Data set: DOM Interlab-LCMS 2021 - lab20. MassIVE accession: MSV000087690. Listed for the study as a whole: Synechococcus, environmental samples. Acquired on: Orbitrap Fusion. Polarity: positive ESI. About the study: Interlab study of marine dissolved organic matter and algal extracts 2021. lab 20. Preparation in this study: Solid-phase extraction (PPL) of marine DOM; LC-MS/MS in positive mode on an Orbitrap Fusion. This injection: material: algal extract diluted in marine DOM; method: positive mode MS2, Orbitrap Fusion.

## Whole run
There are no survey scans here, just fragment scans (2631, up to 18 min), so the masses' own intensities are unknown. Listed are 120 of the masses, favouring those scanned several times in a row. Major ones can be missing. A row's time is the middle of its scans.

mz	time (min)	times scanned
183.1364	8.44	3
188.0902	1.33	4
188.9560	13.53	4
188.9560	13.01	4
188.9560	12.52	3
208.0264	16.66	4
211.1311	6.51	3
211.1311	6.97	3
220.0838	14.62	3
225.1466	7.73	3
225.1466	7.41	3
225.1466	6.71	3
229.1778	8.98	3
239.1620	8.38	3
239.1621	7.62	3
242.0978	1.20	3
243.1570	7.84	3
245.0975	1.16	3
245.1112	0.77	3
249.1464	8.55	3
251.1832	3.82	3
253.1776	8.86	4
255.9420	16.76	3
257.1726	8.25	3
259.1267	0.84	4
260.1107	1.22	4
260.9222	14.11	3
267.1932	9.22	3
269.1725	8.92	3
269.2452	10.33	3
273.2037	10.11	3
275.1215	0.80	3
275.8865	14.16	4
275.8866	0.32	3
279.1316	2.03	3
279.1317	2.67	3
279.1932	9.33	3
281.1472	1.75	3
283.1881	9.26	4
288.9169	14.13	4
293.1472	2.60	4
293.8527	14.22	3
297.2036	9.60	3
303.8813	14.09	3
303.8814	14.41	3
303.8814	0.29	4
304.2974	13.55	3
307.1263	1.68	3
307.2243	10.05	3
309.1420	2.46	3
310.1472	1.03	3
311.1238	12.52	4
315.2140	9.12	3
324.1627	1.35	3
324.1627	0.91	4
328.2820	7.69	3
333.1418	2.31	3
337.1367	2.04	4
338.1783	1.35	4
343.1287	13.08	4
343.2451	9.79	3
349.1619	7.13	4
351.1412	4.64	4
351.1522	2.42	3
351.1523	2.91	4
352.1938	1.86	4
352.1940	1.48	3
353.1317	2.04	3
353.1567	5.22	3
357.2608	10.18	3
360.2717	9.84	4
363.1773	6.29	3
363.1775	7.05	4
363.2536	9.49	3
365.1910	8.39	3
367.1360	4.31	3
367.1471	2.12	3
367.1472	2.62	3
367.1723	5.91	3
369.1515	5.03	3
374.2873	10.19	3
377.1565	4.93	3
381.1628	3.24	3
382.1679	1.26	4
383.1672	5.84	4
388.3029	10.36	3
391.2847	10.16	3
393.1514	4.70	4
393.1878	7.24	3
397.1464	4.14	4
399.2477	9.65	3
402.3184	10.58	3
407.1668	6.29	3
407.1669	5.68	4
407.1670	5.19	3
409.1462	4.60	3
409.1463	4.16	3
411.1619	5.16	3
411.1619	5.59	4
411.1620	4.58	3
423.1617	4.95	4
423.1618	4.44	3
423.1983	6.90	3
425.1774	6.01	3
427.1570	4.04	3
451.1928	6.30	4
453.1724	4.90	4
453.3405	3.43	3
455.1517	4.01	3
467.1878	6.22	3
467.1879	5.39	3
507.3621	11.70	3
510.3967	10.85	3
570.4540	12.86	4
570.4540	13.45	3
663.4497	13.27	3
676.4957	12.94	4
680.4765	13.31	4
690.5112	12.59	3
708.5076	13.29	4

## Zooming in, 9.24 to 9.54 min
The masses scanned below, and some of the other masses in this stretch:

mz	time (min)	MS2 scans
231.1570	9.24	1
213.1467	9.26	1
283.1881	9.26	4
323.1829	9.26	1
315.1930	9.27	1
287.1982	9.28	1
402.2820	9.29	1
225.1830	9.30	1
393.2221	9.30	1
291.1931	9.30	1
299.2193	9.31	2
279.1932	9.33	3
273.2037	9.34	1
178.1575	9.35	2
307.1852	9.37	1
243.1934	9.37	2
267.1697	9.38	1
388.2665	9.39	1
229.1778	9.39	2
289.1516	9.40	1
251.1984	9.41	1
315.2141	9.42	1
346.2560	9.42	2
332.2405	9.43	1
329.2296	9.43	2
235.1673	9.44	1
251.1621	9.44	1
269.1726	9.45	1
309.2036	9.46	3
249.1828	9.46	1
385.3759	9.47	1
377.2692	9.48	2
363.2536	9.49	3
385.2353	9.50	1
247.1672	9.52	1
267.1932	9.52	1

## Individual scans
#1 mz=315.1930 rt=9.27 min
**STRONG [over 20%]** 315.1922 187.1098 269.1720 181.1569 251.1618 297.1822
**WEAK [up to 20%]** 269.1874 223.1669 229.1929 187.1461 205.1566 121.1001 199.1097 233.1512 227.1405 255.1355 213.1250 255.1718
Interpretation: Ion formula C20H27O3+; adduct and structure open. Confidence 0.99.
Peaks:
- m/z 121.1001 C9H13+
- m/z 181.1569 C12H21O+
- m/z 187.1098 C13H15O+
- m/z 187.1461 C14H19+
- m/z 199.1097 C14H15O+
- m/z 205.1566 C14H21O+
- m/z 213.1250 C15H17O+
- m/z 223.1669 C14H23O2+
- m/z 227.1405 C16H19O+
- m/z 229.1929 C17H25+
- m/z 233.1512 C15H21O2+
- m/z 251.1618 C15H23O3+
- m/z 255.1355 C17H19O2+
- m/z 255.1718 C18H23O+
- m/z 269.1874 C19H25O+
- m/z 297.1822 C20H25O2+
- m/z 315.1922 C20H27O3+ precursor

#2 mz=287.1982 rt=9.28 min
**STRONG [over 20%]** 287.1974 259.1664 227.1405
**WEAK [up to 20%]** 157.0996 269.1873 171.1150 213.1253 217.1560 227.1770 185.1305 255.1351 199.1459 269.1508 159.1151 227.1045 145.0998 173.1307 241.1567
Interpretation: Ion formula C19H27O2+; adduct and structure open. Confidence 1.00.
Peaks:
- m/z 145.0998 C11H13+
- m/z 157.0996 C12H13+
- m/z 159.1151 C12H15+
- m/z 171.1150 C13H15+
- m/z 173.1307 C13H17+
- m/z 185.1305 C14H17+
- m/z 199.1459 C15H19+
- m/z 213.1253 C15H17O+
- m/z 217.1560 C15H21O+
- m/z 227.1405 C16H19O+
- m/z 227.1770 C17H23+
- m/z 241.1567 C17H21O+
- m/z 259.1664 C17H23O2+
- m/z 269.1873 C19H25O+
- m/z 287.1974 C19H27O2+ precursor

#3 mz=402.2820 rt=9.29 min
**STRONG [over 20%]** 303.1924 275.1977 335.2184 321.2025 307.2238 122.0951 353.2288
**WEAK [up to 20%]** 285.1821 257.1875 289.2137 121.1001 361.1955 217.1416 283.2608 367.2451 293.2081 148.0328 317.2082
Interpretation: Best ion formula, uncertain: C21H40NO6+. Confidence 0.82.
Peaks:
- m/z 121.1001 C9H13+
- m/z 217.1416 C11H21O4+
- m/z 257.1875 C18H25O+
- m/z 275.1977 C18H27O2+
- m/z 283.2608 C18H35O2+
- m/z 285.1821 C19H25O2+
- m/z 289.2137 C19H29O2+
- m/z 293.2081 C18H29O3+
- m/z 303.1924 C19H27O3+
- m/z 307.2238 C19H31O3+
- m/z 317.2082 C20H29O3+
- m/z 321.2025 C19H29O4+
- m/z 335.2184 C20H31O4+
- m/z 353.2288 C20H33O5+
- m/z 367.2451 C21H35O5+

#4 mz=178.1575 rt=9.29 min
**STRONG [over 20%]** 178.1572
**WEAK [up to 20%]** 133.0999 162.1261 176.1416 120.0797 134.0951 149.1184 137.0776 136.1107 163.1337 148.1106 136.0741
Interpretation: Likely formula C12H19N ([M+H]+, ion C12H20N+). Confidence 0.98. Likely class: Benzene and substituted derivatives.
Structure candidates for C12H19N [M+H]+, most likely first:
- 2,6-Diisopropylaniline, CC(C)c1cccc(C(C)C)c1N 0.31
- none of these 0.69
Peaks:
- m/z 120.0797 C8H10N+
- m/z 133.0999 C10H13+
- m/z 134.0951 C9H12N+
- m/z 136.1107 C9H14N+
- m/z 148.1106 C10H14N+
- m/z 149.1184 C10H15N+•
- m/z 162.1261 C11H16N+
- m/z 178.1572 C12H20N+ precursor

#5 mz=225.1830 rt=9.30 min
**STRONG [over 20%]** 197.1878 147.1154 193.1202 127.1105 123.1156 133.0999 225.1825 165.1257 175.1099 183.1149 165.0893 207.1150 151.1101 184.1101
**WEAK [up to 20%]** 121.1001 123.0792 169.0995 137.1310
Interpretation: Ion formula C14H25O2+; adduct and structure open. Confidence 0.99.
Peaks:
- m/z 121.1001 C9H13+
- m/z 123.0792 C8H11O+
- m/z 123.1156 C9H15+
- m/z 127.1105 C8H15O+
- m/z 137.1310 C10H17+
- m/z 147.1154 C11H15+
- m/z 151.1101 C10H15O+
- m/z 165.1257 C11H17O+
- m/z 197.1878 C13H25O+
- m/z 225.1825 C14H25O2+ precursor

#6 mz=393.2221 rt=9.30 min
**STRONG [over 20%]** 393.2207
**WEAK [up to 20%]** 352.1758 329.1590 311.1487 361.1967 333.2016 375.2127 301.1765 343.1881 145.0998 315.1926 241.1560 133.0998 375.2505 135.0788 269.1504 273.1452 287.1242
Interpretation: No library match. No confident formula. Neutral losses: CH4O to 361.1967, C2H4O2 to 333.2016. By mass alone: 145.0998 C11H13+, 135.0788 C9H11O+, 133.0998 C10H13+.

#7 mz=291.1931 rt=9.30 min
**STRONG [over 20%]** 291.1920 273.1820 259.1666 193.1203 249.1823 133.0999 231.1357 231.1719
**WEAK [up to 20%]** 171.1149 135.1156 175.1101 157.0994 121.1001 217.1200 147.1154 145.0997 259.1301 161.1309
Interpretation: Ion formula C18H27O3+; adduct and structure open. Confidence 1.00.
Peaks:
- m/z 121.1001 C9H13+
- m/z 133.0999 C10H13+
- m/z 135.1156 C10H15+
- m/z 145.0997 C11H13+
- m/z 147.1154 C11H15+
- m/z 157.0994 C12H13+
- m/z 161.1309 C12H17+
- m/z 171.1149 C13H15+
- m/z 175.1101 C12H15O+
- m/z 193.1203 C12H17O2+
- m/z 217.1200 C14H17O2+
- m/z 231.1357 C15H19O2+
- m/z 231.1719 C16H23O+
- m/z 249.1823 C16H25O2+
- m/z 259.1666 C17H23O2+
- m/z 273.1820 C18H25O2+
- m/z 291.1920 C18H27O3+ precursor

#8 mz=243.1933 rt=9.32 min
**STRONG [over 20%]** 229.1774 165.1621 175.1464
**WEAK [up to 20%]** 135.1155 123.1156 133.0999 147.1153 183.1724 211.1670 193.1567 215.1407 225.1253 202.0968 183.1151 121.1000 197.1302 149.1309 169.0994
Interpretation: Likely formula C14H26O3 ([M+H]+, ion C14H27O3+). Confidence 0.92.
Peaks:
- m/z 123.1156 C9H15+
- m/z 133.0999 C10H13+
- m/z 147.1153 C11H15+
- m/z 165.1621 C12H21+
- m/z 175.1464 C13H19+
- m/z 183.1724 C12H23O+
- m/z 193.1567 C13H21O+
- m/z 211.1670 C13H23O2+
- m/z 229.1774 C13H25O3+

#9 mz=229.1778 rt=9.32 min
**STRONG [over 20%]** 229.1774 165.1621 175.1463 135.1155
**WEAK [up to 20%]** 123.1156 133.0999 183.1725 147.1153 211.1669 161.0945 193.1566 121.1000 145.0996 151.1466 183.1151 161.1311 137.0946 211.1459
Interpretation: Ion formula C13H25O3+; adduct and structure open. Confidence 1.00.
Peaks:
- m/z 121.1000 C9H13+
- m/z 123.1156 C9H15+
- m/z 133.0999 C10H13+
- m/z 135.1155 C10H15+
- m/z 145.0996 C11H13+
- m/z 147.1153 C11H15+
- m/z 151.1466 C11H19+
- m/z 161.1311 C12H17+
- m/z 165.1621 C12H21+
- m/z 175.1463 C13H19+
- m/z 183.1725 C12H23O+
- m/z 193.1566 C13H21O+
- m/z 211.1669 C13H23O2+
- m/z 229.1774 C13H25O3+ precursor

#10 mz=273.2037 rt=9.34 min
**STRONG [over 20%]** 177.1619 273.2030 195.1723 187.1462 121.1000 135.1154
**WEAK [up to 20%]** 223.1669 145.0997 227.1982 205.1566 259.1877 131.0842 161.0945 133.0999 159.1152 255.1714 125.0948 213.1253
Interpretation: [M+H]+ of C15H28O4; a weak lead is 14-methoxy-14-oxotetradecanoic acid, COC(=O)CCCCCCCCCCCCC(=O)O or something close to it. Confidence 0.52. Likely class: Fatty Acyls.
Structure candidates for C15H28O4 [M+H]+, most likely first:
- 14-methoxy-14-oxotetradecanoic acid, COC(=O)CCCCCCCCCCCCC(=O)O 0.14
- Pentadecanedioic acid, O=C(O)CCCCCCCCCCCCCC(=O)O 0.05
- none of these 0.81
Peaks:
- m/z 121.1000 C9H13+
- m/z 125.0948 C8H13O+
- m/z 131.0842 C10H11+
- m/z 133.0999 C10H13+
- m/z 135.1154 C10H15+
- m/z 145.0997 C11H13+
- m/z 159.1152 C12H15+
- m/z 177.1619 C13H21+
- m/z 187.1462 C14H19+
- m/z 195.1723 C13H23O+
- m/z 205.1566 C14H21O+
- m/z 223.1669 C14H23O2+
- m/z 227.1982 C14H27O2+
- m/z 259.1877 C14H27O4+
- m/z 273.2030 C15H29O4+ precursor

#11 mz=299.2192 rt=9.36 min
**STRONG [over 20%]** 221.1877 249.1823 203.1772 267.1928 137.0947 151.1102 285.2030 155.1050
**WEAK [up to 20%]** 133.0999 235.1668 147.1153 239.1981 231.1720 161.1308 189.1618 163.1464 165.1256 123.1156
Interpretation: A weak lead: FA 16:2;O2 methyl ester, C17H30O4, [M+H]+. Confidence 0.54.
Peaks:
- m/z 123.1156 C9H15+
- m/z 133.0999 C10H13+
- m/z 137.0947 C9H13O+
- m/z 147.1153 C11H15+
- m/z 151.1102 C10H15O+
- m/z 155.1050 C9H15O2+
- m/z 161.1308 C12H17+
- m/z 163.1464 C12H19+
- m/z 165.1256 C11H17O+
- m/z 189.1618 C14H21+
- m/z 203.1772 C15H23+
- m/z 221.1877 C15H25O+
- m/z 231.1720 C16H23O+
- m/z 235.1668 C15H23O2+
- m/z 239.1981 C15H27O2+
- m/z 249.1823 C16H25O2+
- m/z 267.1928 C16H27O3+
- m/z 285.2030 C16H29O4+

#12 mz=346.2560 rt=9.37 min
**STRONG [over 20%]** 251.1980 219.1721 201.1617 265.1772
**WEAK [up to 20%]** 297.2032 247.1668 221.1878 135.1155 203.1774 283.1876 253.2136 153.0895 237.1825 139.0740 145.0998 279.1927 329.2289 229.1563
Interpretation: Ion formula C18H36NO5+; adduct and structure open. Confidence 1.00.
Peaks:
- m/z 135.1155 C10H15+
- m/z 139.0740 C8H11O2+
- m/z 145.0998 C11H13+
- m/z 153.0895 C9H13O2+
- m/z 201.1617 C15H21+
- m/z 203.1774 C15H23+
- m/z 219.1721 C15H23O+
- m/z 221.1878 C15H25O+
- m/z 229.1563 C16H21O+
- m/z 237.1825 C15H25O2+
- m/z 247.1668 C16H23O2+
- m/z 251.1980 C16H27O2+
- m/z 253.2136 C16H29O2+
- m/z 265.1772 C16H25O3+
- m/z 279.1927 C17H27O3+
- m/z 283.1876 C16H27O4+
- m/z 297.2032 C17H29O4+
- m/z 329.2289 C18H33O5+

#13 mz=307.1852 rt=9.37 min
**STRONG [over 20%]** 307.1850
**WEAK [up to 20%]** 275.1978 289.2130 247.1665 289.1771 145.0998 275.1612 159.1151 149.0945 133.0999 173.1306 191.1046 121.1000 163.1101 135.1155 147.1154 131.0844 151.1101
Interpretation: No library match. No confident formula. By mass alone: 151.1101 C10H15O+, 135.1155 C10H15+, 121.1000 C9H13+.

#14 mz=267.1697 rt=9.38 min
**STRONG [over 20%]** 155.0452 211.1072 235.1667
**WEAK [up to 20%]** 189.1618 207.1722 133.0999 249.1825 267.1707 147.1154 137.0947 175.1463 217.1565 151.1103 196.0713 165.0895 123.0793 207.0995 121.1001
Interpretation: Best ion formula, uncertain: C12H28O4P+. This spectrum alone may not be enough to confirm it. Confidence 0.69.
Structure candidates for C12H27O4P [M+H]+, most likely first:
- Tributyl phosphate, CCCCOP(=O)(OCCCC)OCCCC 0.29
- none of these 0.71
Peaks:
- m/z 121.1001 C9H13+
- m/z 123.0793 C8H11O+
- m/z 133.0999 C10H13+
- m/z 137.0947 C9H13O+
- m/z 147.1154 C11H15+
- m/z 151.1103 C10H15O+
- m/z 155.0452 C4H12O4P+
- m/z 211.1072 C8H20O4P+
- m/z 267.1707 C12H28O4P+ precursor

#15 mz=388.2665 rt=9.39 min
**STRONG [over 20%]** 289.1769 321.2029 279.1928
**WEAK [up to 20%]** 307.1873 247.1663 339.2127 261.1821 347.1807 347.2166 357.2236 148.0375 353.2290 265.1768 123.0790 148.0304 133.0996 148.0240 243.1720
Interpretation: Likely formula C20H34O6 ([M+NH4]+, ion C20H38NO6+). Confidence 0.93.
Peaks:
- m/z 123.0790 C8H11O+
- m/z 133.0996 C10H13+
- m/z 243.1720 C17H23O+
- m/z 261.1821 C17H25O2+
- m/z 279.1928 C17H27O3+
- m/z 289.1769 C18H25O3+
- m/z 307.1873 C18H27O4+
- m/z 321.2029 C19H29O4+
- m/z 339.2127 C19H31O5+
- m/z 353.2290 C20H33O5+
- m/z 357.2236 C19H33O6+

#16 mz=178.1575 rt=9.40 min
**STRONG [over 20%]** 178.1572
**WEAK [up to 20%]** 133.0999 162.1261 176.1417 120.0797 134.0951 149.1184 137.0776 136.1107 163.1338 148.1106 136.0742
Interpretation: Likely formula C12H19N ([M+H]+, ion C12H20N+). Confidence 0.98. Likely class: Benzene and substituted derivatives.
Structure candidates for C12H19N [M+H]+, most likely first:
- 2,6-Diisopropylaniline, CC(C)c1cccc(C(C)C)c1N 0.31
- none of these 0.69
Peaks:
- m/z 120.0797 C8H10N+
- m/z 133.0999 C10H13+
- m/z 134.0951 C9H12N+
- m/z 136.1107 C9H14N+
- m/z 148.1106 C10H14N+
- m/z 149.1184 C10H15N+•
- m/z 162.1261 C11H16N+
- m/z 178.1572 C12H20N+ precursor

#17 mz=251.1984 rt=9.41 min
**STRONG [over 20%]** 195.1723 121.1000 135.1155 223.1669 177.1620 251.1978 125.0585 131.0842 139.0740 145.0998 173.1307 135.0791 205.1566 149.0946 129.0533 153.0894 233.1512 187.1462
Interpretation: Ion formula C16H27O2+; adduct and structure open. Confidence 0.99.
Peaks:
- m/z 121.1000 C9H13+
- m/z 125.0585 C7H9O2+
- m/z 131.0842 C10H11+
- m/z 135.0791 C9H11O+
- m/z 135.1155 C10H15+
- m/z 139.0740 C8H11O2+
- m/z 149.0946 C10H13O+
- m/z 153.0894 C9H13O2+
- m/z 173.1307 C13H17+
- m/z 177.1620 C13H21+
- m/z 187.1462 C14H19+
- m/z 195.1723 C13H23O+
- m/z 205.1566 C14H21O+
- m/z 223.1669 C14H23O2+
- m/z 251.1978 C16H27O2+ precursor

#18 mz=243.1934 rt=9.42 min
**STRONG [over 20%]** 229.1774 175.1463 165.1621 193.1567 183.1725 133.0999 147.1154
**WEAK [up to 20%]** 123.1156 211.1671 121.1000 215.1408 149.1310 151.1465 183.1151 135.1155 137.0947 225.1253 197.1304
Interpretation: Likely formula C14H26O3 ([M+H]+, ion C14H27O3+). Confidence 0.92.
Peaks:
- m/z 121.1000 C9H13+
- m/z 123.1156 C9H15+
- m/z 133.0999 C10H13+
- m/z 147.1154 C11H15+
- m/z 149.1310 C11H17+
- m/z 151.1465 C11H19+
- m/z 165.1621 C12H21+
- m/z 175.1463 C13H19+
- m/z 183.1725 C12H23O+
- m/z 193.1567 C13H21O+
- m/z 211.1671 C13H23O2+
- m/z 229.1774 C13H25O3+

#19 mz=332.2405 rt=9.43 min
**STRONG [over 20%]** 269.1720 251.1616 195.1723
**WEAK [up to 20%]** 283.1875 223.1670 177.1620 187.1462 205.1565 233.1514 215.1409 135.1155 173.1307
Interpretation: Likely formula C17H30O5 ([M+NH4]+, ion C17H34NO5+). Confidence 0.97.
Peaks:
- m/z 177.1620 C13H21+
- m/z 187.1462 C14H19+
- m/z 195.1723 C13H23O+
- m/z 223.1670 C14H23O2+
- m/z 251.1616 C15H23O3+
- m/z 269.1720 C15H25O4+
- m/z 283.1875 C16H27O4+

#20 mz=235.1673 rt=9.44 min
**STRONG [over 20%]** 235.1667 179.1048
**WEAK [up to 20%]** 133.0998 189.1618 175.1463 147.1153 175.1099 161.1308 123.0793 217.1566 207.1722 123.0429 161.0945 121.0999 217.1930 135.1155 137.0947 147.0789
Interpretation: Ion formula C15H23O2+; adduct and structure open. Confidence 1.00.
Peaks:
- m/z 121.0999 C9H13+
- m/z 123.0429 C7H7O2+
- m/z 123.0793 C8H11O+
- m/z 133.0998 C10H13+
- m/z 135.1155 C10H15+
- m/z 137.0947 C9H13O+
- m/z 147.0789 C10H11O+
- m/z 147.1153 C11H15+
- m/z 161.0945 C11H13O+
- m/z 161.1308 C12H17+
- m/z 175.1099 C12H15O+
- m/z 175.1463 C13H19+
- m/z 179.1048 C11H15O2+
- m/z 189.1618 C14H21+
- m/z 207.1722 C14H23O+
- m/z 217.1566 C15H21O+
- m/z 235.1667 C15H23O2+ precursor

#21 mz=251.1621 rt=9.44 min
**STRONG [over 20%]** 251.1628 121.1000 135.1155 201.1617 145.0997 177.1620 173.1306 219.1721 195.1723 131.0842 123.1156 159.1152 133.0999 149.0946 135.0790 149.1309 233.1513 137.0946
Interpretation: Ion formula C15H23O3+; adduct and structure open. Confidence 1.00.
Peaks:
- m/z 121.1000 C9H13+
- m/z 123.1156 C9H15+
- m/z 131.0842 C10H11+
- m/z 133.0999 C10H13+
- m/z 135.0790 C9H11O+
- m/z 135.1155 C10H15+
- m/z 137.0946 C9H13O+
- m/z 145.0997 C11H13+
- m/z 149.0946 C10H13O+
- m/z 149.1309 C11H17+
- m/z 159.1152 C12H15+
- m/z 173.1306 C13H17+
- m/z 177.1620 C13H21+
- m/z 195.1723 C13H23O+
- m/z 233.1513 C15H21O2+
- m/z 251.1628 C15H23O3+ precursor

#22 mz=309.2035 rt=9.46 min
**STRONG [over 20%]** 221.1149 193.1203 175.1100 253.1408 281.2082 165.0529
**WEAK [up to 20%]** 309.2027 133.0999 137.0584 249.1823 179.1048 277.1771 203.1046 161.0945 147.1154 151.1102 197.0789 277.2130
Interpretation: Ion formula C18H29O4+; adduct and structure open. Confidence 0.99.
Peaks:
- m/z 133.0999 C10H13+
- m/z 137.0584 C8H9O2+
- m/z 147.1154 C11H15+
- m/z 151.1102 C10H15O+
- m/z 161.0945 C11H13O+
- m/z 165.0529 C9H9O3+
- m/z 175.1100 C12H15O+
- m/z 179.1048 C11H15O2+
- m/z 193.1203 C12H17O2+
- m/z 197.0789 C10H13O4+
- m/z 221.1149 C13H17O3+
- m/z 249.1823 C16H25O2+
- m/z 253.1408 C14H21O4+
- m/z 277.1771 C17H25O3+
- m/z 281.2082 C17H29O3+
- m/z 309.2027 C18H29O4+ precursor

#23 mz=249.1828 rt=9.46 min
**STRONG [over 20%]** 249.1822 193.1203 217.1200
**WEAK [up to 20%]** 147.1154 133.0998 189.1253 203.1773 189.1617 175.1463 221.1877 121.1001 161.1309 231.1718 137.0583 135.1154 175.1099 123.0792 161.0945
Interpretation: Ion formula C16H25O2+; adduct and structure open. Confidence 0.98.
Peaks:
- m/z 121.1001 C9H13+
- m/z 123.0792 C8H11O+
- m/z 133.0998 C10H13+
- m/z 135.1154 C10H15+
- m/z 137.0583 C8H9O2+
- m/z 147.1154 C11H15+
- m/z 161.0945 C11H13O+
- m/z 161.1309 C12H17+
- m/z 175.1099 C12H15O+
- m/z 175.1463 C13H19+
- m/z 189.1253 C13H17O+
- m/z 189.1617 C14H21+
- m/z 193.1203 C12H17O2+
- m/z 203.1773 C15H23+
- m/z 221.1877 C15H25O+
- m/z 231.1718 C16H23O+
- m/z 249.1822 C16H25O2+ precursor

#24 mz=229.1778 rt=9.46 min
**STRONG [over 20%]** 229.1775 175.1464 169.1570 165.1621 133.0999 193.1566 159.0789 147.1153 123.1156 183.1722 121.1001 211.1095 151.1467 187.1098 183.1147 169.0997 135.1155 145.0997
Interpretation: Ion formula C13H25O3+; adduct and structure open. Confidence 1.00.
Peaks:
- m/z 121.1001 C9H13+
- m/z 123.1156 C9H15+
- m/z 133.0999 C10H13+
- m/z 135.1155 C10H15+
- m/z 145.0997 C11H13+
- m/z 147.1153 C11H15+
- m/z 151.1467 C11H19+
- m/z 165.1621 C12H21+
- m/z 169.1570 C11H21O+
- m/z 175.1464 C13H19+
- m/z 183.1722 C12H23O+
- m/z 193.1566 C13H21O+
- m/z 229.1775 C13H25O3+ precursor

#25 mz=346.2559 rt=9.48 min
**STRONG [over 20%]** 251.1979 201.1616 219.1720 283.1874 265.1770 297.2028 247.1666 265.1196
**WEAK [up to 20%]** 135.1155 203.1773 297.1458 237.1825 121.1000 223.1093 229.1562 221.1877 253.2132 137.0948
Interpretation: Likely formula C18H32O5 ([M+NH4]+, ion C18H36NO5+). Confidence 0.99.
Peaks:
- m/z 121.1000 C9H13+
- m/z 135.1155 C10H15+
- m/z 137.0948 C9H13O+
- m/z 201.1616 C15H21+
- m/z 203.1773 C15H23+
- m/z 219.1720 C15H23O+
- m/z 221.1877 C15H25O+
- m/z 229.1562 C16H21O+
- m/z 237.1825 C15H25O2+
- m/z 247.1666 C16H23O2+
- m/z 251.1979 C16H27O2+
- m/z 253.2132 C16H29O2+
- m/z 265.1770 C16H25O3+
- m/z 283.1874 C16H27O4+
- m/z 297.2028 C17H29O4+

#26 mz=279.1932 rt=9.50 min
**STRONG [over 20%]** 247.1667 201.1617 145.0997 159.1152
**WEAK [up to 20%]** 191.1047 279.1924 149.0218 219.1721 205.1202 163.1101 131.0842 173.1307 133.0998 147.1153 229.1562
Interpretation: Ion formula C17H27O3+; adduct and structure open. Confidence 1.00.
Peaks:
- m/z 145.0997 C11H13+
- m/z 159.1152 C12H15+
- m/z 191.1047 C12H15O2+
- m/z 201.1617 C15H21+
- m/z 205.1202 C13H17O2+
- m/z 219.1721 C15H23O+
- m/z 247.1667 C16H23O2+
- m/z 279.1924 C17H27O3+ precursor

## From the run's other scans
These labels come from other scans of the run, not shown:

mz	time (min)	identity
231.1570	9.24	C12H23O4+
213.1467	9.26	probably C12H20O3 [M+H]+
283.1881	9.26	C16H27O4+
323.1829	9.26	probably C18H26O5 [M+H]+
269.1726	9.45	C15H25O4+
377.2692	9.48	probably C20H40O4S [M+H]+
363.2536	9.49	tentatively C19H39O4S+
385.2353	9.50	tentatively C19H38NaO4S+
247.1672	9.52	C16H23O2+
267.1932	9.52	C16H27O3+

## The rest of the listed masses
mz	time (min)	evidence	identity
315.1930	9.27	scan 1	C20H27O3+
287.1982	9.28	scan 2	C19H27O2+
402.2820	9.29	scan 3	tentatively C21H40NO6+
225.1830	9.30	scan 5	C14H25O2+
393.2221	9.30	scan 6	no label
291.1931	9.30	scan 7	C18H27O3+
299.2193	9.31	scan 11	tentatively FA 16:2;O2 methyl ester, C17H30O4 [M+H]+
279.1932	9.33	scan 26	C17H27O3+
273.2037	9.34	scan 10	tentatively 14-methoxy-14-oxotetradecanoic acid or an isomer, C15H28O4 [M+H]+
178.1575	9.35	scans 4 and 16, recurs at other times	probably C12H19N [M+H]+ (perhaps background, or a peak's tail)
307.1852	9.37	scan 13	no label
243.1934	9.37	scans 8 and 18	probably C14H26O3 [M+H]+
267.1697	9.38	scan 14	tentatively C12H28O4P+
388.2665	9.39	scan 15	probably C20H34O6 [M+NH4]+
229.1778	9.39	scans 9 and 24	C13H25O3+
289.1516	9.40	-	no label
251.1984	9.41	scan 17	C16H27O2+
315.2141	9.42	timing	probably [M+H]+ of the molecule that gives 332.2405 (C17H30O5)
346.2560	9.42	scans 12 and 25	probably C18H32O5 [M+NH4]+
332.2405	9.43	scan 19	probably C17H30O5 [M+NH4]+
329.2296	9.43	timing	probably [M+H]+ of the molecule that gives 346.2560 (C18H32O5)
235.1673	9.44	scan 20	C15H23O2+
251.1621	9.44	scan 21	C15H23O3+
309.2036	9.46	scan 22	C18H29O4+
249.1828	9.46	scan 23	C16H25O2+
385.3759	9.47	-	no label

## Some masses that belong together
- At 9.42 min, 2 masses probably come from one molecule, C18H32O5: 346.2560 [M+NH4]+ and 329.2296 [M+H]+.
- At 9.43 min, 2 masses probably come from one molecule, C17H30O5: 332.2405 [M+NH4]+ and 315.2141 [M+H]+.